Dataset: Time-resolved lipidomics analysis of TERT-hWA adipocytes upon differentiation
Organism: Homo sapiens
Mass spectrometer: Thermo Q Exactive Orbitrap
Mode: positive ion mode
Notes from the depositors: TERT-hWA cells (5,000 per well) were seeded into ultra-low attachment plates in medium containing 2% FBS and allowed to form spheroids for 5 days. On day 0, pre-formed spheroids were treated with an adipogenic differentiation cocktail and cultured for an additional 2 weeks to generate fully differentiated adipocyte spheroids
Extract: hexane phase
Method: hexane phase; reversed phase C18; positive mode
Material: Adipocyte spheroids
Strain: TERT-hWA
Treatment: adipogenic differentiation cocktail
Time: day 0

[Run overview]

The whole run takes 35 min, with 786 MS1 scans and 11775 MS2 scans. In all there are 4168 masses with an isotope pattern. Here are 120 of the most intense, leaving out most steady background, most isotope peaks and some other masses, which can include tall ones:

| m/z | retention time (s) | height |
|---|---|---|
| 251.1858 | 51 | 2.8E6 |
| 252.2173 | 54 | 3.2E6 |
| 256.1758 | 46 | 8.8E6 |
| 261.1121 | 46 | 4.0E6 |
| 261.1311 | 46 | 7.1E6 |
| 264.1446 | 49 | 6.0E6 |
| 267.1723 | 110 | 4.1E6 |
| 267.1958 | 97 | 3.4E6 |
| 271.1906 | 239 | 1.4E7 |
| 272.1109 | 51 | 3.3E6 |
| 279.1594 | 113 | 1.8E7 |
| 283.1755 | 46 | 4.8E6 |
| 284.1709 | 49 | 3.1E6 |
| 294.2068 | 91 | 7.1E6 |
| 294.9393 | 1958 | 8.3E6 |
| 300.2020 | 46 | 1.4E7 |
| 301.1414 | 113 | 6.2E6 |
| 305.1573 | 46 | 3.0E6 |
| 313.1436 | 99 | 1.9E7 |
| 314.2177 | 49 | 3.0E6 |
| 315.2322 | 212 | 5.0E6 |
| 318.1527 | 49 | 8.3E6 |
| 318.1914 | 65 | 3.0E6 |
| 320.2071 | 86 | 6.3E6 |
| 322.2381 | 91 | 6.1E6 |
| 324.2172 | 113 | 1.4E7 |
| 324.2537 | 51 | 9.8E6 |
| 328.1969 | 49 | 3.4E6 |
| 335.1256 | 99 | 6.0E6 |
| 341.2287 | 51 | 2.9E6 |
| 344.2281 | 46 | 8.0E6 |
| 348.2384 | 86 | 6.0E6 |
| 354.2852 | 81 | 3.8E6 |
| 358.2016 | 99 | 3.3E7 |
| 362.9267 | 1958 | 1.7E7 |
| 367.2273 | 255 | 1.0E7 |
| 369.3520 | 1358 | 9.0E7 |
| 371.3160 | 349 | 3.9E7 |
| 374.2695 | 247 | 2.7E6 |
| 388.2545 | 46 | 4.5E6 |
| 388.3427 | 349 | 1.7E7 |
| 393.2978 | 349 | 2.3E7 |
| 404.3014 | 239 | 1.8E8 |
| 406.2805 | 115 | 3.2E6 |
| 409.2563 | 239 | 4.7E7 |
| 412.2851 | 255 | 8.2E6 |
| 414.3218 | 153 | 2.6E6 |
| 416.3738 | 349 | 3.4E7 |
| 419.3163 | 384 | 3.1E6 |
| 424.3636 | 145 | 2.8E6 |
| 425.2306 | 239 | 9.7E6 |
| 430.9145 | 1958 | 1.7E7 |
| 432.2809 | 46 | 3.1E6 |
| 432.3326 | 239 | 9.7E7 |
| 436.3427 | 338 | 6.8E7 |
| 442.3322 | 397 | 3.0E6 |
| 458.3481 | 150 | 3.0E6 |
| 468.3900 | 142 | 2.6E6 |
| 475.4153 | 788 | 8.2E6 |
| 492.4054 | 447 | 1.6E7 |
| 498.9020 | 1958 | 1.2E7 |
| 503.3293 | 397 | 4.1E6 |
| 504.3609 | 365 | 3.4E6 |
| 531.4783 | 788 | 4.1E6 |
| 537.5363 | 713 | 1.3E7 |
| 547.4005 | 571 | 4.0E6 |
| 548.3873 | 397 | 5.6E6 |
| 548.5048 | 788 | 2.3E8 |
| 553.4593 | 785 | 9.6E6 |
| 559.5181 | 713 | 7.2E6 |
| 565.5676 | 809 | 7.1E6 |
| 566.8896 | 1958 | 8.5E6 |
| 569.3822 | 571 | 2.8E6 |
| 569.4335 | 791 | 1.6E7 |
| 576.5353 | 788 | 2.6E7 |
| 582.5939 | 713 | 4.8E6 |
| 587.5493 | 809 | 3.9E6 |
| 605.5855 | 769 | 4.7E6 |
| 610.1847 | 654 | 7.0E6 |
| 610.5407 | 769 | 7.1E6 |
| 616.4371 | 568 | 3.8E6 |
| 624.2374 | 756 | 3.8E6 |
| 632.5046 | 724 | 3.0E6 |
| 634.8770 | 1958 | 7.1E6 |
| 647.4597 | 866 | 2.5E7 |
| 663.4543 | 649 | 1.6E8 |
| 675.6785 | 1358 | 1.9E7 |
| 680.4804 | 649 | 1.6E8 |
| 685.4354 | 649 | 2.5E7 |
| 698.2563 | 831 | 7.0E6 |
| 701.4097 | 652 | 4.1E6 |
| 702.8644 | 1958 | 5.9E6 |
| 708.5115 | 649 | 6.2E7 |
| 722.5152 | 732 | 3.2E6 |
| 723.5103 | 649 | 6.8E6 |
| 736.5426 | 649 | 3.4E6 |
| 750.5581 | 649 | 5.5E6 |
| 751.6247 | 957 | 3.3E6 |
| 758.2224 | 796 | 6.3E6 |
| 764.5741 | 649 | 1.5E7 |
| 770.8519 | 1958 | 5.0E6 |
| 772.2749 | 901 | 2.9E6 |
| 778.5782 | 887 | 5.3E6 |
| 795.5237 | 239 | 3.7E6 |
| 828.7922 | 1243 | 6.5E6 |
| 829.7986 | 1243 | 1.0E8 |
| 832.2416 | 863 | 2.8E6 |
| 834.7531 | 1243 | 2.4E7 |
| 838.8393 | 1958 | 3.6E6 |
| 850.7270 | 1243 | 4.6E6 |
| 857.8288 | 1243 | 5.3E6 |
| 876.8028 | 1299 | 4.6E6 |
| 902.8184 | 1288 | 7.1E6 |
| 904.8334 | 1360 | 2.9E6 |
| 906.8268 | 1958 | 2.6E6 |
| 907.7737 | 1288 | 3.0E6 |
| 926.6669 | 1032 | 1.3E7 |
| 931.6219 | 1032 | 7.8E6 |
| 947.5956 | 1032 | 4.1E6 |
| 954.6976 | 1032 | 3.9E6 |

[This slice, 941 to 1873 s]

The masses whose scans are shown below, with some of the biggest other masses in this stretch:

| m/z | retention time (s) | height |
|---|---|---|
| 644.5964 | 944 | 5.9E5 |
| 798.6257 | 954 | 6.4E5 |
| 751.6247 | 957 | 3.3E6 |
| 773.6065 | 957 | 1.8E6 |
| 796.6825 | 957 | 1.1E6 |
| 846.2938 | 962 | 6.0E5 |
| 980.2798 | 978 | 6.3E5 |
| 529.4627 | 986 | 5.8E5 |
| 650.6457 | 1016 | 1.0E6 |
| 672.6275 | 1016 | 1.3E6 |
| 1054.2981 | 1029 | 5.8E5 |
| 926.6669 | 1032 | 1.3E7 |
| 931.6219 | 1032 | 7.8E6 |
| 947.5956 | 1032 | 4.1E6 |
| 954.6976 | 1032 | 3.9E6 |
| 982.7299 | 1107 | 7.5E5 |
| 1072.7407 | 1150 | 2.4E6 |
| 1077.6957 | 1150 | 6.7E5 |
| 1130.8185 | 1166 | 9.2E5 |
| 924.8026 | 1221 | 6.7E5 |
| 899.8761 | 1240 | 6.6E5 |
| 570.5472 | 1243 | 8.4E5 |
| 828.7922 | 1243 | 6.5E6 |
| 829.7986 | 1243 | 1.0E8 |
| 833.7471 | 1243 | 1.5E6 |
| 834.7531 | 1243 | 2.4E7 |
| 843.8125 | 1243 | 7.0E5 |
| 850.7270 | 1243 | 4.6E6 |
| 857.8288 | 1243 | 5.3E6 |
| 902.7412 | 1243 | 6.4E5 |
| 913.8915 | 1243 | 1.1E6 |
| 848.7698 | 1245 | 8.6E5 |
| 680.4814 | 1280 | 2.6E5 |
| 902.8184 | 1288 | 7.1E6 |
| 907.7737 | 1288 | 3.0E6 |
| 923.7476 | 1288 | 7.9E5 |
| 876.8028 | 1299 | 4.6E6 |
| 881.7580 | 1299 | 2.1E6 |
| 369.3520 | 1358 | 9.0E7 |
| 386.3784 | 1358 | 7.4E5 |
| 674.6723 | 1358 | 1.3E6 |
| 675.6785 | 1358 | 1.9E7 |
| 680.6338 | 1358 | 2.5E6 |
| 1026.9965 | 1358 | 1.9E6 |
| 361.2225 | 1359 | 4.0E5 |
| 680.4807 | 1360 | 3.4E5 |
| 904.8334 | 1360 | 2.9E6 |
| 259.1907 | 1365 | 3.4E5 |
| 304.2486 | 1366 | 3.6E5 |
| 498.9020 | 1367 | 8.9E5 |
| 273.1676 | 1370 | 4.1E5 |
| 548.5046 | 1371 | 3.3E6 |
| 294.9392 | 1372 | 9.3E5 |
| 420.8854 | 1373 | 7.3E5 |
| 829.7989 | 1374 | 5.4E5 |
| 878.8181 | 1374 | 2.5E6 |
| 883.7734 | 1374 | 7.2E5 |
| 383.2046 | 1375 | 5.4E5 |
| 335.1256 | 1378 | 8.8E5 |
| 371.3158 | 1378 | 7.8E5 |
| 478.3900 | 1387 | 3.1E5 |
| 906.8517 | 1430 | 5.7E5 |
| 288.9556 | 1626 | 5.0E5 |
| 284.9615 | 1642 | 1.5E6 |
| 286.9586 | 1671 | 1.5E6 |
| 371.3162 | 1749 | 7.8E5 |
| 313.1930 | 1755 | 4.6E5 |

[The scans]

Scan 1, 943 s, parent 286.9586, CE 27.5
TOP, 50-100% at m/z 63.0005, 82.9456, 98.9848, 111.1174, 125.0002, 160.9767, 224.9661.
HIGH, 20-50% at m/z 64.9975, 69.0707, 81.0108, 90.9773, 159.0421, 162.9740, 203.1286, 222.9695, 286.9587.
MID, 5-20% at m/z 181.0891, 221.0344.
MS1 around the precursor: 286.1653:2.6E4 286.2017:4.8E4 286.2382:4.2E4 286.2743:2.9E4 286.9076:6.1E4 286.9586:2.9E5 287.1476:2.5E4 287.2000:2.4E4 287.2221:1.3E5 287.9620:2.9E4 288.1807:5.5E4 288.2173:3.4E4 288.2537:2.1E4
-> The ion is C6H13Cl3O4P+. What was isolated is the M+2 isotope of that ion. The spectrum may be mixed.

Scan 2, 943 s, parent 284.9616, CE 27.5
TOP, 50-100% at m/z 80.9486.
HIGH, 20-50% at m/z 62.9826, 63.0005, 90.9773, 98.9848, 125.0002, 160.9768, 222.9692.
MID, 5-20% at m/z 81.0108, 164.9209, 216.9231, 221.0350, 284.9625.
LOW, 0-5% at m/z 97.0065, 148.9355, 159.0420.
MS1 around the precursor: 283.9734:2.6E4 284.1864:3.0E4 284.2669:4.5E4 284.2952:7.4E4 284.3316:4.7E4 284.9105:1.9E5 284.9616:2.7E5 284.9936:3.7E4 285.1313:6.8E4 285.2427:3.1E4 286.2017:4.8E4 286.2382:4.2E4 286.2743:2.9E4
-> [M+H]+ of C6H12Cl3O4P: Tris(2-chloroethyl) phosphate, O=P(OCCCl)(OCCCl)OCCCl. The spectrum may be mixed.

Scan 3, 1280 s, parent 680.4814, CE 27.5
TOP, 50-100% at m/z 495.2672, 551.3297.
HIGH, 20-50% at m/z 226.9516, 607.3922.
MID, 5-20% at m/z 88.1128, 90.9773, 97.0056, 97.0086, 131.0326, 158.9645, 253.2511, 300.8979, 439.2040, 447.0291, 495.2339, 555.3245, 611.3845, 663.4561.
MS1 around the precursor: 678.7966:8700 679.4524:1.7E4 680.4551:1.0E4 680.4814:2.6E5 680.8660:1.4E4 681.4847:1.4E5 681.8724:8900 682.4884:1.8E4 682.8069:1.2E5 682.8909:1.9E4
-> Tentatively Tris(2,4-di-tert-butylphenyl)phosphate, CC(C)(C)c1ccc(OP(=O)(Oc2ccc(C(C)(C)C)cc2C(C)(C)C)Oc2ccc(C(C)(C)C)cc2C(C)(C)C)c(C(C)(C)C)c1 (C42H63O4P, [M+NH4]+). Likely class: Organic phosphoric acids and derivatives.
Peaks:
  m/z 97.0056 CH6O3P+
  m/z 439.2040 C26H32O4P+
  m/z 495.2672 C30H40O4P+
  m/z 551.3297 C34H48O4P+
  m/z 607.3922 C38H56O4P+
  m/z 663.4561 C42H64O4P+
Candidates for C42H63O4P [M+NH4]+, with the chance of each:
  Tris(2,4-di-tert-butylphenyl)phosphate, CC(C)(C)c1ccc(OP(=O)(Oc2ccc(C(C)(C)C)cc2C(C)(C)C)Oc2ccc(C(C)(C)C)cc2C(C)(C)C)c(C(C)(C)C)c1: 0.60
  other: 0.40

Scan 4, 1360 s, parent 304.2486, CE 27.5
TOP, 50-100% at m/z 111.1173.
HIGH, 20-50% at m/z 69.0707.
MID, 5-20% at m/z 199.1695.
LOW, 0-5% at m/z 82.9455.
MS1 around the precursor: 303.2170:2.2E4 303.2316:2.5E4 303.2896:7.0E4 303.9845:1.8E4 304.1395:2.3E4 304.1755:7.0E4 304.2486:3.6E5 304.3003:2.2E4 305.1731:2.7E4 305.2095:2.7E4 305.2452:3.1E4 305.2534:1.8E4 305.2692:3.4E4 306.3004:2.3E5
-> Likely 2,2,4-Trimethyl-1,3-pentadienol diisobutyrate, CC(C)C(=O)OCC(C)(C)C(OC(=O)C(C)C)C(C)C (C16H30O4, [M+NH4]+).
Peaks:
  m/z 69.0707 C5H9+
  m/z 111.1173 C8H15+
  m/z 199.1695 C12H23O2+
Candidates for C16H30O4 [M+NH4]+, with the chance of each:
  2,2,4-Trimethyl-1,3-pentadienol diisobutyrate, CC(C)C(=O)OCC(C)(C)C(OC(=O)C(C)C)C(C)C: 0.87
  (3-butanoyloxy-2,2,4-trimethylpentyl) butanoate, CCCC(=O)OCC(C)(C)C(OC(=O)CCC)C(C)C: 0.04
  other: 0.09

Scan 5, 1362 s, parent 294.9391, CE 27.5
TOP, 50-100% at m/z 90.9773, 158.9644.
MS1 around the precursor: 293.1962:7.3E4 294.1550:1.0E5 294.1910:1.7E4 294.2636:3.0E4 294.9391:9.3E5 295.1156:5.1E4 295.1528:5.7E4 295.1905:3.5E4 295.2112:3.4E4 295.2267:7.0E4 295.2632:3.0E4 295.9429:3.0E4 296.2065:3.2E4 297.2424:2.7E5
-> Likely salt cluster ion.

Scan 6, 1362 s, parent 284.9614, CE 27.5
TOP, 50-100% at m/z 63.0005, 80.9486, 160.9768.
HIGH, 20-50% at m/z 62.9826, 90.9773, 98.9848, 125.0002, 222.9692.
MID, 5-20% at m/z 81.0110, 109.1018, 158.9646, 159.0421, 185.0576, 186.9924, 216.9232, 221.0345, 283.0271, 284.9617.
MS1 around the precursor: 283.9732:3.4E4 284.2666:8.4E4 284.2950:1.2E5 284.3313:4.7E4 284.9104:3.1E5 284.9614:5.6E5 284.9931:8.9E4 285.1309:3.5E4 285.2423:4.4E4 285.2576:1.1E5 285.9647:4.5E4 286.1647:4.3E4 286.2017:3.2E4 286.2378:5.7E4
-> [M+H]+ of C6H12Cl3O4P: Tris(2-chloroethyl) phosphate, O=P(OCCCl)(OCCCl)OCCCl. The spectrum may be mixed.

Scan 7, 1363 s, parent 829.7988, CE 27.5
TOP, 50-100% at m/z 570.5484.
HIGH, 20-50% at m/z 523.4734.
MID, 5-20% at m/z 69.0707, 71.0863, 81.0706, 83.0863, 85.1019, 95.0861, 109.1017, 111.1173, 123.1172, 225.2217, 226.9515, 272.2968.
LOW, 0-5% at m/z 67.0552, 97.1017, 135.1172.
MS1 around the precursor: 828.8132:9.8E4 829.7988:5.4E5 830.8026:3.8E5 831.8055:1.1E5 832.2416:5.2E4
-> Fragments with one fitting formula: 123.1172 C9H15+, 111.1173 C8H15+, 109.1017 C8H13+, 95.0861 C7H11+, 85.1019 C6H13+. No formula scored well. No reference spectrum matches.

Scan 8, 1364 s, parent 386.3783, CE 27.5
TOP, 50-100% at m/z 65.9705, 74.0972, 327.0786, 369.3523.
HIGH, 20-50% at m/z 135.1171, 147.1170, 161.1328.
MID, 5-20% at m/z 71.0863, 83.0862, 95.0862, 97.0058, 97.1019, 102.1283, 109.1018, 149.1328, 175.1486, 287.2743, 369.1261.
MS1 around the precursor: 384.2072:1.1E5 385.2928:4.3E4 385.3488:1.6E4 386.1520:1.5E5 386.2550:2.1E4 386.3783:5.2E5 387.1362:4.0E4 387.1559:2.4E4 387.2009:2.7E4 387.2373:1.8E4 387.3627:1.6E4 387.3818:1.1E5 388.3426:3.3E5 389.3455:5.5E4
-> Tentative composition C27H48N+.
Peaks:
  m/z 71.0863 C5H11+
  m/z 74.0972 C4H12N+
  m/z 83.0862 C6H11+
  m/z 95.0862 C7H11+
  m/z 97.1019 C7H13+
  m/z 102.1283 C6H16N+
  m/z 109.1018 C8H13+
  m/z 135.1171 C10H15+
  m/z 147.1170 C11H15+
  m/z 149.1328 C11H17+
  m/z 161.1328 C12H17+
  m/z 175.1486 C13H19+
  m/z 287.2743 C21H35+
  m/z 369.3523 C27H45+
Candidates for C27H47N [M+H]+, with the chance of each:
  CC(C)CCCC(C)C1CCC2C3CC=C4CC(N)CCC4(C)C3CCC12C: 0.36
  other: 0.64

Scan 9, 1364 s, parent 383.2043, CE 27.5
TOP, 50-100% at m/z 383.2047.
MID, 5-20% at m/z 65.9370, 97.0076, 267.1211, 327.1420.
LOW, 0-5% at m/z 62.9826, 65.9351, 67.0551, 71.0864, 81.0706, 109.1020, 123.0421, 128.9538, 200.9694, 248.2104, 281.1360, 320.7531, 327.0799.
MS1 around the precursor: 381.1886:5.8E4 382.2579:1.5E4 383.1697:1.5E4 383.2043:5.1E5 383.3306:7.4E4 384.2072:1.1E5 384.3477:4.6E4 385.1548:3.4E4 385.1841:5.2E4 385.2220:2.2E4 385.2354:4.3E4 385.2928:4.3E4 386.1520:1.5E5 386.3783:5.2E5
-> The ion is C18H32NaO7+.

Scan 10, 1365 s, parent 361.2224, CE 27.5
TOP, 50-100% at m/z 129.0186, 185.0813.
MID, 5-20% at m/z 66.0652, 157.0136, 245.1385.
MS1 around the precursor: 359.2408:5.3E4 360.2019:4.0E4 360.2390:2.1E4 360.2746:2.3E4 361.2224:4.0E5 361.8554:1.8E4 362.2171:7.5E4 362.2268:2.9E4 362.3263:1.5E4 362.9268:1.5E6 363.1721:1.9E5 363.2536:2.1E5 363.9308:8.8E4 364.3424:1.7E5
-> Likely Tributyl citrate, CCCCOC(=O)CC(O)(CC(=O)OCCCC)C(=O)OCCCC (C18H32O7, [M+H]+). Likely class: Carboxylic acids and derivatives.
Peaks:
  m/z 129.0186 C5H5O4+
  m/z 157.0136 C6H5O5+
  m/z 185.0813 C9H13O4+
  m/z 245.1385 C12H21O5+ from *C(O)(CC(=O)OCCCC)C(=O)OCCCC
Candidates for C18H32O7 [M+H]+, with the chance of each:
  Tributyl citrate, CCCCOC(=O)CC(O)(CC(=O)OCCCC)C(=O)OCCCC: 0.82
  tris(2-methylpropyl) 2-hydroxypropane-1,2,3-tricarboxylate, CC(C)COC(=O)CC(O)(CC(=O)OCC(C)C)C(=O)OCC(C)C: 0.05
  other: 0.13

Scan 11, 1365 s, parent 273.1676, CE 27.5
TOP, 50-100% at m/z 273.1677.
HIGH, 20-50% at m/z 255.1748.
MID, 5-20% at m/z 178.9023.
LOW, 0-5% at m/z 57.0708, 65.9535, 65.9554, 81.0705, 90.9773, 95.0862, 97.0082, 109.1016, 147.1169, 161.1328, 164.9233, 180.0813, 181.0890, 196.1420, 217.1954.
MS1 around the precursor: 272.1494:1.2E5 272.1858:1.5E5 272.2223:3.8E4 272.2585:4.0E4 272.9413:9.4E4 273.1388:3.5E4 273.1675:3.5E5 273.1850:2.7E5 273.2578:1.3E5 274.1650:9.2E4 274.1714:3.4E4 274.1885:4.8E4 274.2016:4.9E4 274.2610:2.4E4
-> The ion is C12H26NaO5+. This ion alone may not settle the call. The spectrum may be mixed.

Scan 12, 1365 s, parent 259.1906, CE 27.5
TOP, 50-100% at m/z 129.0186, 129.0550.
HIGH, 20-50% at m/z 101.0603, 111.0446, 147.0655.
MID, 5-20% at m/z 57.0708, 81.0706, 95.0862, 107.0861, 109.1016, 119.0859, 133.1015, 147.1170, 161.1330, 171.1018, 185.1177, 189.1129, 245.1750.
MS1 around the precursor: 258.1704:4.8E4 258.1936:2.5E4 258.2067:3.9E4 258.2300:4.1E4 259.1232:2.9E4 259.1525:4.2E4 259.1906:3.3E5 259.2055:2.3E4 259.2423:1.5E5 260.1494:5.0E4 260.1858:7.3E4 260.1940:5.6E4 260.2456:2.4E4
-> C14H27O4+; most likely C14H26O4 as [M+H]+. No structure assigned.
Peaks:
  m/z 57.0708 C4H9+
  m/z 81.0706 C6H9+
  m/z 95.0862 C7H11+
  m/z 101.0603 C5H9O2+
  m/z 107.0861 C8H11+
  m/z 109.1016 C8H13+
  m/z 111.0446 C6H7O2+
  m/z 119.0859 C9H11+
  m/z 129.0550 C6H9O3+
  m/z 133.1015 C10H13+
  m/z 147.0655 C6H11O4+
  m/z 147.1170 C11H15+
  m/z 161.1330 C12H17+
  m/z 171.1018 C9H15O3+
  m/z 185.1177 C10H17O3+
  m/z 189.1129 C9H17O4+
  m/z 245.1750 C13H25O4+

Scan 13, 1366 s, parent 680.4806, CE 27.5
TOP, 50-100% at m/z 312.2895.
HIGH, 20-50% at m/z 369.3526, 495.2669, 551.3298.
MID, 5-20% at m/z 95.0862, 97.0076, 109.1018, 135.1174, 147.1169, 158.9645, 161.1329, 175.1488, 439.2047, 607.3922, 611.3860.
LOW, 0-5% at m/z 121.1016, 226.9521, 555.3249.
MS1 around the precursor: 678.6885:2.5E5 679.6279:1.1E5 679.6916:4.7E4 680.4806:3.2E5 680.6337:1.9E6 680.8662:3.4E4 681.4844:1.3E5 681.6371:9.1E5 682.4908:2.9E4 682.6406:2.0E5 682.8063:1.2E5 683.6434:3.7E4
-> Tentative composition C42H67NO4P+. The spectrum may be mixed.
Peaks:
  m/z 95.0862 C7H11+
  m/z 109.1018 C8H13+
  m/z 121.1016 C9H13+
  m/z 135.1174 C10H15+
  m/z 147.1169 C11H15+
  m/z 161.1329 C12H17+
  m/z 175.1488 C13H19+
  m/z 369.3526 C27H45+
  m/z 439.2047 C26H32O4P+
  m/z 495.2669 C30H40O4P+
  m/z 551.3298 C34H48O4P+
  m/z 607.3922 C38H56O4P+

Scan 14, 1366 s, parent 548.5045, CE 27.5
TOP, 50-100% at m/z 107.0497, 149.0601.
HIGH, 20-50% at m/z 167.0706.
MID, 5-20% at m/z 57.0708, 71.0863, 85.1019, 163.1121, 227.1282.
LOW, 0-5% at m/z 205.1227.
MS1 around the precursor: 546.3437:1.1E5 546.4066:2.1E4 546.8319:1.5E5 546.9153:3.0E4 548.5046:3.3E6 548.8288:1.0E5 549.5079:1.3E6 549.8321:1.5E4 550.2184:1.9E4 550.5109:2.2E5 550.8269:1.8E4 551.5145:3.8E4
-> Likely Irganox 1076, CCCCCCCCCCCCCCCCCCOC(=O)CCc1cc(C(C)(C)C)c(O)c(C(C)(C)C)c1 or a close isomer (C35H62O3, [M+NH4]+).
Peaks:
  m/z 57.0708 C4H9+
  m/z 71.0863 C5H11+
  m/z 85.1019 C6H13+
  m/z 107.0497 C7H7O+
  m/z 149.0601 C9H9O2+
  m/z 163.1121 C11H15O+
  m/z 167.0706 C9H11O3+
  m/z 205.1227 C13H17O2+

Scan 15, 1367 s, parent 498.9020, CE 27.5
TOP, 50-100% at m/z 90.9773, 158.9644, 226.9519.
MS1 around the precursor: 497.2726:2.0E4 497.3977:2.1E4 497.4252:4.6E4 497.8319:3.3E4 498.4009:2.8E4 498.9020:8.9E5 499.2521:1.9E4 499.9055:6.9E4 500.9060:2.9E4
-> Likely salt cluster ion.

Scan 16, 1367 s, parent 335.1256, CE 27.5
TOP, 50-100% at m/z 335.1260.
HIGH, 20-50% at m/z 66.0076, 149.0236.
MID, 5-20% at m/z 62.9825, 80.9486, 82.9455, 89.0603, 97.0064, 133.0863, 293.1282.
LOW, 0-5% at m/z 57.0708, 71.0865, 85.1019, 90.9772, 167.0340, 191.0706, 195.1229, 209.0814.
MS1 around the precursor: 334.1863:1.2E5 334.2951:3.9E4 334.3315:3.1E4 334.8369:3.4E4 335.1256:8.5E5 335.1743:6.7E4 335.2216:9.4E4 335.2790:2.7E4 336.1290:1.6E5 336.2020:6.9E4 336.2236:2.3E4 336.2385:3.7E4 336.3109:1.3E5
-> Likely Benzyl butyl phthalate, CCCCOC(=O)c1ccccc1C(=O)OCc1ccccc1 or a close isomer (C19H20O4, [M+Na]+). This ion alone may not settle the call.
Peaks:
  m/z 57.0708 C4H9+
  m/z 71.0865 C5H11+
  m/z 85.1019 C6H13+
  m/z 149.0236 C8H5O3+
  m/z 167.0340 C8H7O4+
  m/z 191.0706 C11H11O3+
  m/z 209.0814 C11H13O4+
  m/z 335.1260 C19H20NaO4+ precursor

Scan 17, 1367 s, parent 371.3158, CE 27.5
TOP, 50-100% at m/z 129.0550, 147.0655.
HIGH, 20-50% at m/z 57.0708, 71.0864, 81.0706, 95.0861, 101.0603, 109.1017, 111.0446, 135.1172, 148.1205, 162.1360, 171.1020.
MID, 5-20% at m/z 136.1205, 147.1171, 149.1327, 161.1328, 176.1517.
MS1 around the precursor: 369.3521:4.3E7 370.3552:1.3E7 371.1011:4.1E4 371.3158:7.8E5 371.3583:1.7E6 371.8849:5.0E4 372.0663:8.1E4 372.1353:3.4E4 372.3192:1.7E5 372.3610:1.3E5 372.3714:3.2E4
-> Likely Di(2-ethylhexyl) adipate, CCCCC(CC)COC(=O)CCCCC(=O)OCC(CC)CCCC or a close isomer (C22H42O4, [M+H]+). The spectrum may be mixed.
Peaks:
  m/z 57.0708 C4H9+
  m/z 71.0864 C5H11+
  m/z 81.0706 C6H9+
  m/z 95.0861 C7H11+
  m/z 101.0603 C5H9O2+
  m/z 109.1017 C8H13+
  m/z 111.0446 C6H7O2+
  m/z 129.0550 C6H9O3+
  m/z 135.1172 C10H15+
  m/z 147.0655 C6H11O4+
  m/z 147.1171 C11H15+
  m/z 149.1327 C11H17+
  m/z 161.1328 C12H17+
  m/z 171.1020 C9H15O3+
Candidates for C22H42O4 [M+H]+, with the chance of each:
  Di(2-ethylhexyl) adipate, CCCCC(CC)COC(=O)CCCCC(=O)OCC(CC)CCCC: 0.46
  Dioctyl adipate, CCCCCCCCOC(=O)CCCCC(=O)OCCCCCCCC: 0.06
  other: 0.48

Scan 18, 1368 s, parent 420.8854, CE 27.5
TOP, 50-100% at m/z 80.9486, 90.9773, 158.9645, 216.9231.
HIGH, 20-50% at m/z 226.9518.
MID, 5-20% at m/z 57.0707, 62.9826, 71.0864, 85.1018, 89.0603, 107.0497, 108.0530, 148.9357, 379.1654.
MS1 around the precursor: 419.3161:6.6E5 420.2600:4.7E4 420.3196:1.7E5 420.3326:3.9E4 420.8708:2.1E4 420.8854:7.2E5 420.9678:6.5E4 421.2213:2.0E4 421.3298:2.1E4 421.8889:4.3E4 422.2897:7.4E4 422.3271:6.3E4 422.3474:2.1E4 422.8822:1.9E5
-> Likely inorganic or metal-containing ion.

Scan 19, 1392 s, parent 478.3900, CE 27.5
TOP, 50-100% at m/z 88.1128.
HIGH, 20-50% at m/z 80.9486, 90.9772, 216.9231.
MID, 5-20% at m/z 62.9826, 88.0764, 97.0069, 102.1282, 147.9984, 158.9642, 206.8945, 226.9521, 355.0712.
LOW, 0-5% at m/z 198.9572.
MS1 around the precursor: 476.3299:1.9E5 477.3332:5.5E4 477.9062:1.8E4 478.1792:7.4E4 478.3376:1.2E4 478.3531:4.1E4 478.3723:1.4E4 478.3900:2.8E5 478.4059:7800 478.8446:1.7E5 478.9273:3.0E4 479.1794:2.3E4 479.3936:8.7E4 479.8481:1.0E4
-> Fragments with one fitting formula: 102.1282 C6H16N+, 88.1128 C5H14N+, 88.0764 C4H10NO+. No formula scored well. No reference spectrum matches. The spectrum may be mixed.

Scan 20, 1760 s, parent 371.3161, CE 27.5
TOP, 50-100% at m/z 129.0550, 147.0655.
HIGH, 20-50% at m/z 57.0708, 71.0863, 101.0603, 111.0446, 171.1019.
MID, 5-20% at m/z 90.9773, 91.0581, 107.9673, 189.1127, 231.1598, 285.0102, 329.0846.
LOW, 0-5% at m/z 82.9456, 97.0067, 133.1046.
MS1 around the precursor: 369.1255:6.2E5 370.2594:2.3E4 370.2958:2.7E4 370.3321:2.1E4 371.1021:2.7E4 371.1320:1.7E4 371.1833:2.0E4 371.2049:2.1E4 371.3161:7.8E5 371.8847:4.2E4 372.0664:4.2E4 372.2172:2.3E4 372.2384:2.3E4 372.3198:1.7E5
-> Likely Di(2-ethylhexyl) adipate, CCCCC(CC)COC(=O)CCCCC(=O)OCC(CC)CCCC (C22H42O4, [M+H]+).
Peaks:
  m/z 57.0708 C4H9+ from *CCCC
  m/z 71.0863 C5H11+
  m/z 101.0603 C5H9O2+
  m/z 111.0446 C6H7O2+
  m/z 129.0550 C6H9O3+
  m/z 147.0655 C6H11O4+
  m/z 171.1019 C9H15O3+
  m/z 189.1127 C9H17O4+
  m/z 231.1598 C12H23O4+
Candidates for C22H42O4 [M+H]+, with the chance of each:
  Di(2-ethylhexyl) adipate, CCCCC(CC)COC(=O)CCCCC(=O)OCC(CC)CCCC: 0.85
  other: 0.15

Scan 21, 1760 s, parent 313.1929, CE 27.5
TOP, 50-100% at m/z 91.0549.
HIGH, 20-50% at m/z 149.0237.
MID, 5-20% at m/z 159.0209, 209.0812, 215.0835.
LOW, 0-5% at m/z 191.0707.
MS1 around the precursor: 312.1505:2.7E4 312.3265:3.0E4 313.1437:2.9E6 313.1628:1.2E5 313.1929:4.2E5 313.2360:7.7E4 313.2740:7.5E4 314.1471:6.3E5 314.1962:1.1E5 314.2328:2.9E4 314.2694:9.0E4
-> Fragments with one fitting formula: 91.0549 C7H7+. Possible markers: 91.0549 (benzyl or tropylium). Candidate ion formulas, none certain: C17H30O3P+, score 0.26. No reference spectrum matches. The spectrum may be mixed.

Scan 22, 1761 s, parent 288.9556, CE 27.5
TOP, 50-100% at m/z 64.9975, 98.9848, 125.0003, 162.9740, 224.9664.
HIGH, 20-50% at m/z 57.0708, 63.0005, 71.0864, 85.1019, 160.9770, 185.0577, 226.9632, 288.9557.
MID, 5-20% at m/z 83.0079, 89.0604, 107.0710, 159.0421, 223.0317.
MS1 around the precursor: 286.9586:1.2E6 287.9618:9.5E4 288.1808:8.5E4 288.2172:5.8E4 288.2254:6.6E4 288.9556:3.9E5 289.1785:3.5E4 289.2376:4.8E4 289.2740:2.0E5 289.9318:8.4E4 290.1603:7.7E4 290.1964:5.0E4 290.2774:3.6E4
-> No formula scored well. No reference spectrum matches. The spectrum may be mixed.

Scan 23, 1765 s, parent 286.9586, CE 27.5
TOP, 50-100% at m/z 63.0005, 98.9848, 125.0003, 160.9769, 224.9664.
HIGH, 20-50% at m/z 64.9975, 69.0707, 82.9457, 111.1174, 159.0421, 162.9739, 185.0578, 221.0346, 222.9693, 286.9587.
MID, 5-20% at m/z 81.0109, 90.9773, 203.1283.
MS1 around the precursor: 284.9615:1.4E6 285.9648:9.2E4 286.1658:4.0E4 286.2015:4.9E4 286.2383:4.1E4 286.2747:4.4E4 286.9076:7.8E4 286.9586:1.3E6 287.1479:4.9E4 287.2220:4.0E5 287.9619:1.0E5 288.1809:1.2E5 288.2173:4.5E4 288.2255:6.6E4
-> The ion is C6H13Cl3O4P+. What was isolated is the M+2 isotope of that ion.

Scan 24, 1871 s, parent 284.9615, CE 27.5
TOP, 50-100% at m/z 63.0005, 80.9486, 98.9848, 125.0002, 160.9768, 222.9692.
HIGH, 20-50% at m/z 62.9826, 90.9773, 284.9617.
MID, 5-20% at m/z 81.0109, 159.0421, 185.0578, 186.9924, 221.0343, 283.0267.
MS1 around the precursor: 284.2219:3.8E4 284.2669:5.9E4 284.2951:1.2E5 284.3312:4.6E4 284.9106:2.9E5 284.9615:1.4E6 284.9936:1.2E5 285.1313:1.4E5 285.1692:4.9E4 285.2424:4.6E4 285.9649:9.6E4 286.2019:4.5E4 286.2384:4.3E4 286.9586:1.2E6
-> [M+H]+ of C6H12Cl3O4P: Tris(2-chloroethyl) phosphate, O=P(OCCCl)(OCCCl)OCCCl.

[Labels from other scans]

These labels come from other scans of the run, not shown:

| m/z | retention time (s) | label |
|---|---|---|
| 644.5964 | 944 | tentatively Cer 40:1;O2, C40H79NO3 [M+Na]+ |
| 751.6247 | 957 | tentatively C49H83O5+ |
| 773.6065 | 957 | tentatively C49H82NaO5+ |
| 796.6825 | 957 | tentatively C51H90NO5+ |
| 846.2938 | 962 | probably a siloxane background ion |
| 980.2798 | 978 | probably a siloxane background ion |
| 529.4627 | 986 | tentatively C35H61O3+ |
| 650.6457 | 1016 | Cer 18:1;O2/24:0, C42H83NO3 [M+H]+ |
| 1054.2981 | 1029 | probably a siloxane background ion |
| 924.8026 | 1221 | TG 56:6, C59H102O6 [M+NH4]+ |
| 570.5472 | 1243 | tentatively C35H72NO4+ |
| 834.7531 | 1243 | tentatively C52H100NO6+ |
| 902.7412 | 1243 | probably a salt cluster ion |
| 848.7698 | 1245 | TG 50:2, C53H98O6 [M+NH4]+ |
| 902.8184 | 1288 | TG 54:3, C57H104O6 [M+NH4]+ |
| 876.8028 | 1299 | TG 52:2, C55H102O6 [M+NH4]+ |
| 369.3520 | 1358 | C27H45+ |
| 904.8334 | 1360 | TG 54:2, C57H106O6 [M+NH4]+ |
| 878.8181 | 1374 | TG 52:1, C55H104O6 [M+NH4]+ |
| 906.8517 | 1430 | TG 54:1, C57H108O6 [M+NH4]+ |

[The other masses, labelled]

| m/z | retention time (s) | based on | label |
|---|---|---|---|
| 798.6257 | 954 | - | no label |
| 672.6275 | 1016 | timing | probably [M+Na]+ of the molecule that gives 650.6457 (Cer 18:1;O2/24:0) |
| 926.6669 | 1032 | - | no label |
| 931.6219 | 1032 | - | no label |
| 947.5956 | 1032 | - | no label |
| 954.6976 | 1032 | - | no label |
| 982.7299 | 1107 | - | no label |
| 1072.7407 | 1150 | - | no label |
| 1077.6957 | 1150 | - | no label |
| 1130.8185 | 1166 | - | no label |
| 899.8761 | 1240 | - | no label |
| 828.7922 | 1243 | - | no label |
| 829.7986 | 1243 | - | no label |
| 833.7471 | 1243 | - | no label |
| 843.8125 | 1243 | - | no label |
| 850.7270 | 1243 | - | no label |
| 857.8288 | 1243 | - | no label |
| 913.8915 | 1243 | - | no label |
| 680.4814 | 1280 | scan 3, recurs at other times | tentatively Tris(2,4-di-tert-butylphenyl)phosphate, C42H63O4P [M+NH4]+, usually a lab contaminant (perhaps background, or a peak's tail) |
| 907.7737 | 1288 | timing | probably [M+Na]+ of the molecule that gives 902.8184 (TG 54:3) |
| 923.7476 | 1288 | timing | probably [M+K]+ of the molecule that gives 902.8184 (TG 54:3) |
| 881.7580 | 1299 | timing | probably [M+Na]+ of the molecule that gives 876.8028 (TG 52:2) |
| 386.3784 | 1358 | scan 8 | tentatively C27H48N+ |
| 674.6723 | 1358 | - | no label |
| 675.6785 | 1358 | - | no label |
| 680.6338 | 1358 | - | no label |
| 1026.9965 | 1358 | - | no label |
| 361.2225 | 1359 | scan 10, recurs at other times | likely Tributyl citrate, C18H32O7 [M+H]+, usually a lab contaminant (perhaps background, or a peak's tail) |
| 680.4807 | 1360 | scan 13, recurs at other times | tentatively C42H67NO4P+ (the spectrum may be mixed) (perhaps background, or a peak's tail) |
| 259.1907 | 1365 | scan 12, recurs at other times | probably C14H26O4 [M+H]+ (perhaps background, or a peak's tail) |
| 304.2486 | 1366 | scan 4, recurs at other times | likely 2,2,4-Trimethyl-1,3-pentadienol diisobutyrate, C16H30O4 [M+NH4]+, usually a lab contaminant (perhaps background, or a peak's tail) |
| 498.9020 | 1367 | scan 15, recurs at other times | probably a salt cluster ion (perhaps background, or a peak's tail) |
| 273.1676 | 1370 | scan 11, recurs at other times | probably C12H26NaO5+ (the spectrum may be mixed) (perhaps background, or a peak's tail) |
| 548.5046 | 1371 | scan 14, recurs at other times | likely Irganox 1076 or an isomer, C35H62O3 [M+NH4]+, usually a lab contaminant (perhaps background, or a peak's tail) |
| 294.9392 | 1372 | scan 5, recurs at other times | probably a salt cluster ion (perhaps background, or a peak's tail) |
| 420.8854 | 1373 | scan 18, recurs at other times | probably an inorganic or metal-containing ion (perhaps background, or a peak's tail) |
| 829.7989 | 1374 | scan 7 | no label |
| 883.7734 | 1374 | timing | probably [M+Na]+ of the molecule that gives 878.8181 (TG 52:1) |
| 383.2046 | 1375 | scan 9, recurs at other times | probably C18H32NaO7+ (perhaps background, or a peak's tail) |
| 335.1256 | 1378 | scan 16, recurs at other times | likely Benzyl butyl phthalate or an isomer, C19H20O4 [M+Na]+, usually a lab contaminant (perhaps background, or a peak's tail) |
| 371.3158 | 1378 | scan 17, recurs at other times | likely Di(2-ethylhexyl) adipate or an isomer, C22H42O4 [M+H]+ (the spectrum may be mixed), usually a lab contaminant (perhaps background, or a peak's tail) |
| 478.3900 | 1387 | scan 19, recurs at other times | no label (perhaps background, or a peak's tail) |
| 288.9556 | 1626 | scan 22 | no label |
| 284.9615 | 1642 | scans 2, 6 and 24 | likely Tris(2-chloroethyl) phosphate, C6H12Cl3O4P [M+H]+ (the spectrum may be mixed), usually a lab contaminant |
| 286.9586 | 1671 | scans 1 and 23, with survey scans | probably an isotope peak of 284.9615 |
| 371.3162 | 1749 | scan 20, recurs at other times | likely Di(2-ethylhexyl) adipate, C22H42O4 [M+H]+, usually a lab contaminant (perhaps background, or a peak's tail) |
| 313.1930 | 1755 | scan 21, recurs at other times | no label (perhaps background, or a peak's tail) |

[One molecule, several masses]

- At 1016 s, 2 masses probably come from one molecule, Cer 18:1;O2/24:0 (C42H83NO3): 650.6457 [M+H]+ and 672.6275 [M+Na]+.
- At 1288 s, 3 masses probably come from one molecule, TG 54:3 (C57H104O6): 902.8184 [M+NH4]+, 907.7737 [M+Na]+ and 923.7476 [M+K]+.
- At 1299 s, 2 masses probably come from one molecule, TG 52:2 (C55H102O6): 876.8028 [M+NH4]+ and 881.7580 [M+Na]+.
- At 1374 s, 2 masses probably come from one molecule, TG 52:1 (C55H104O6): 878.8181 [M+NH4]+ and 883.7734 [M+Na]+.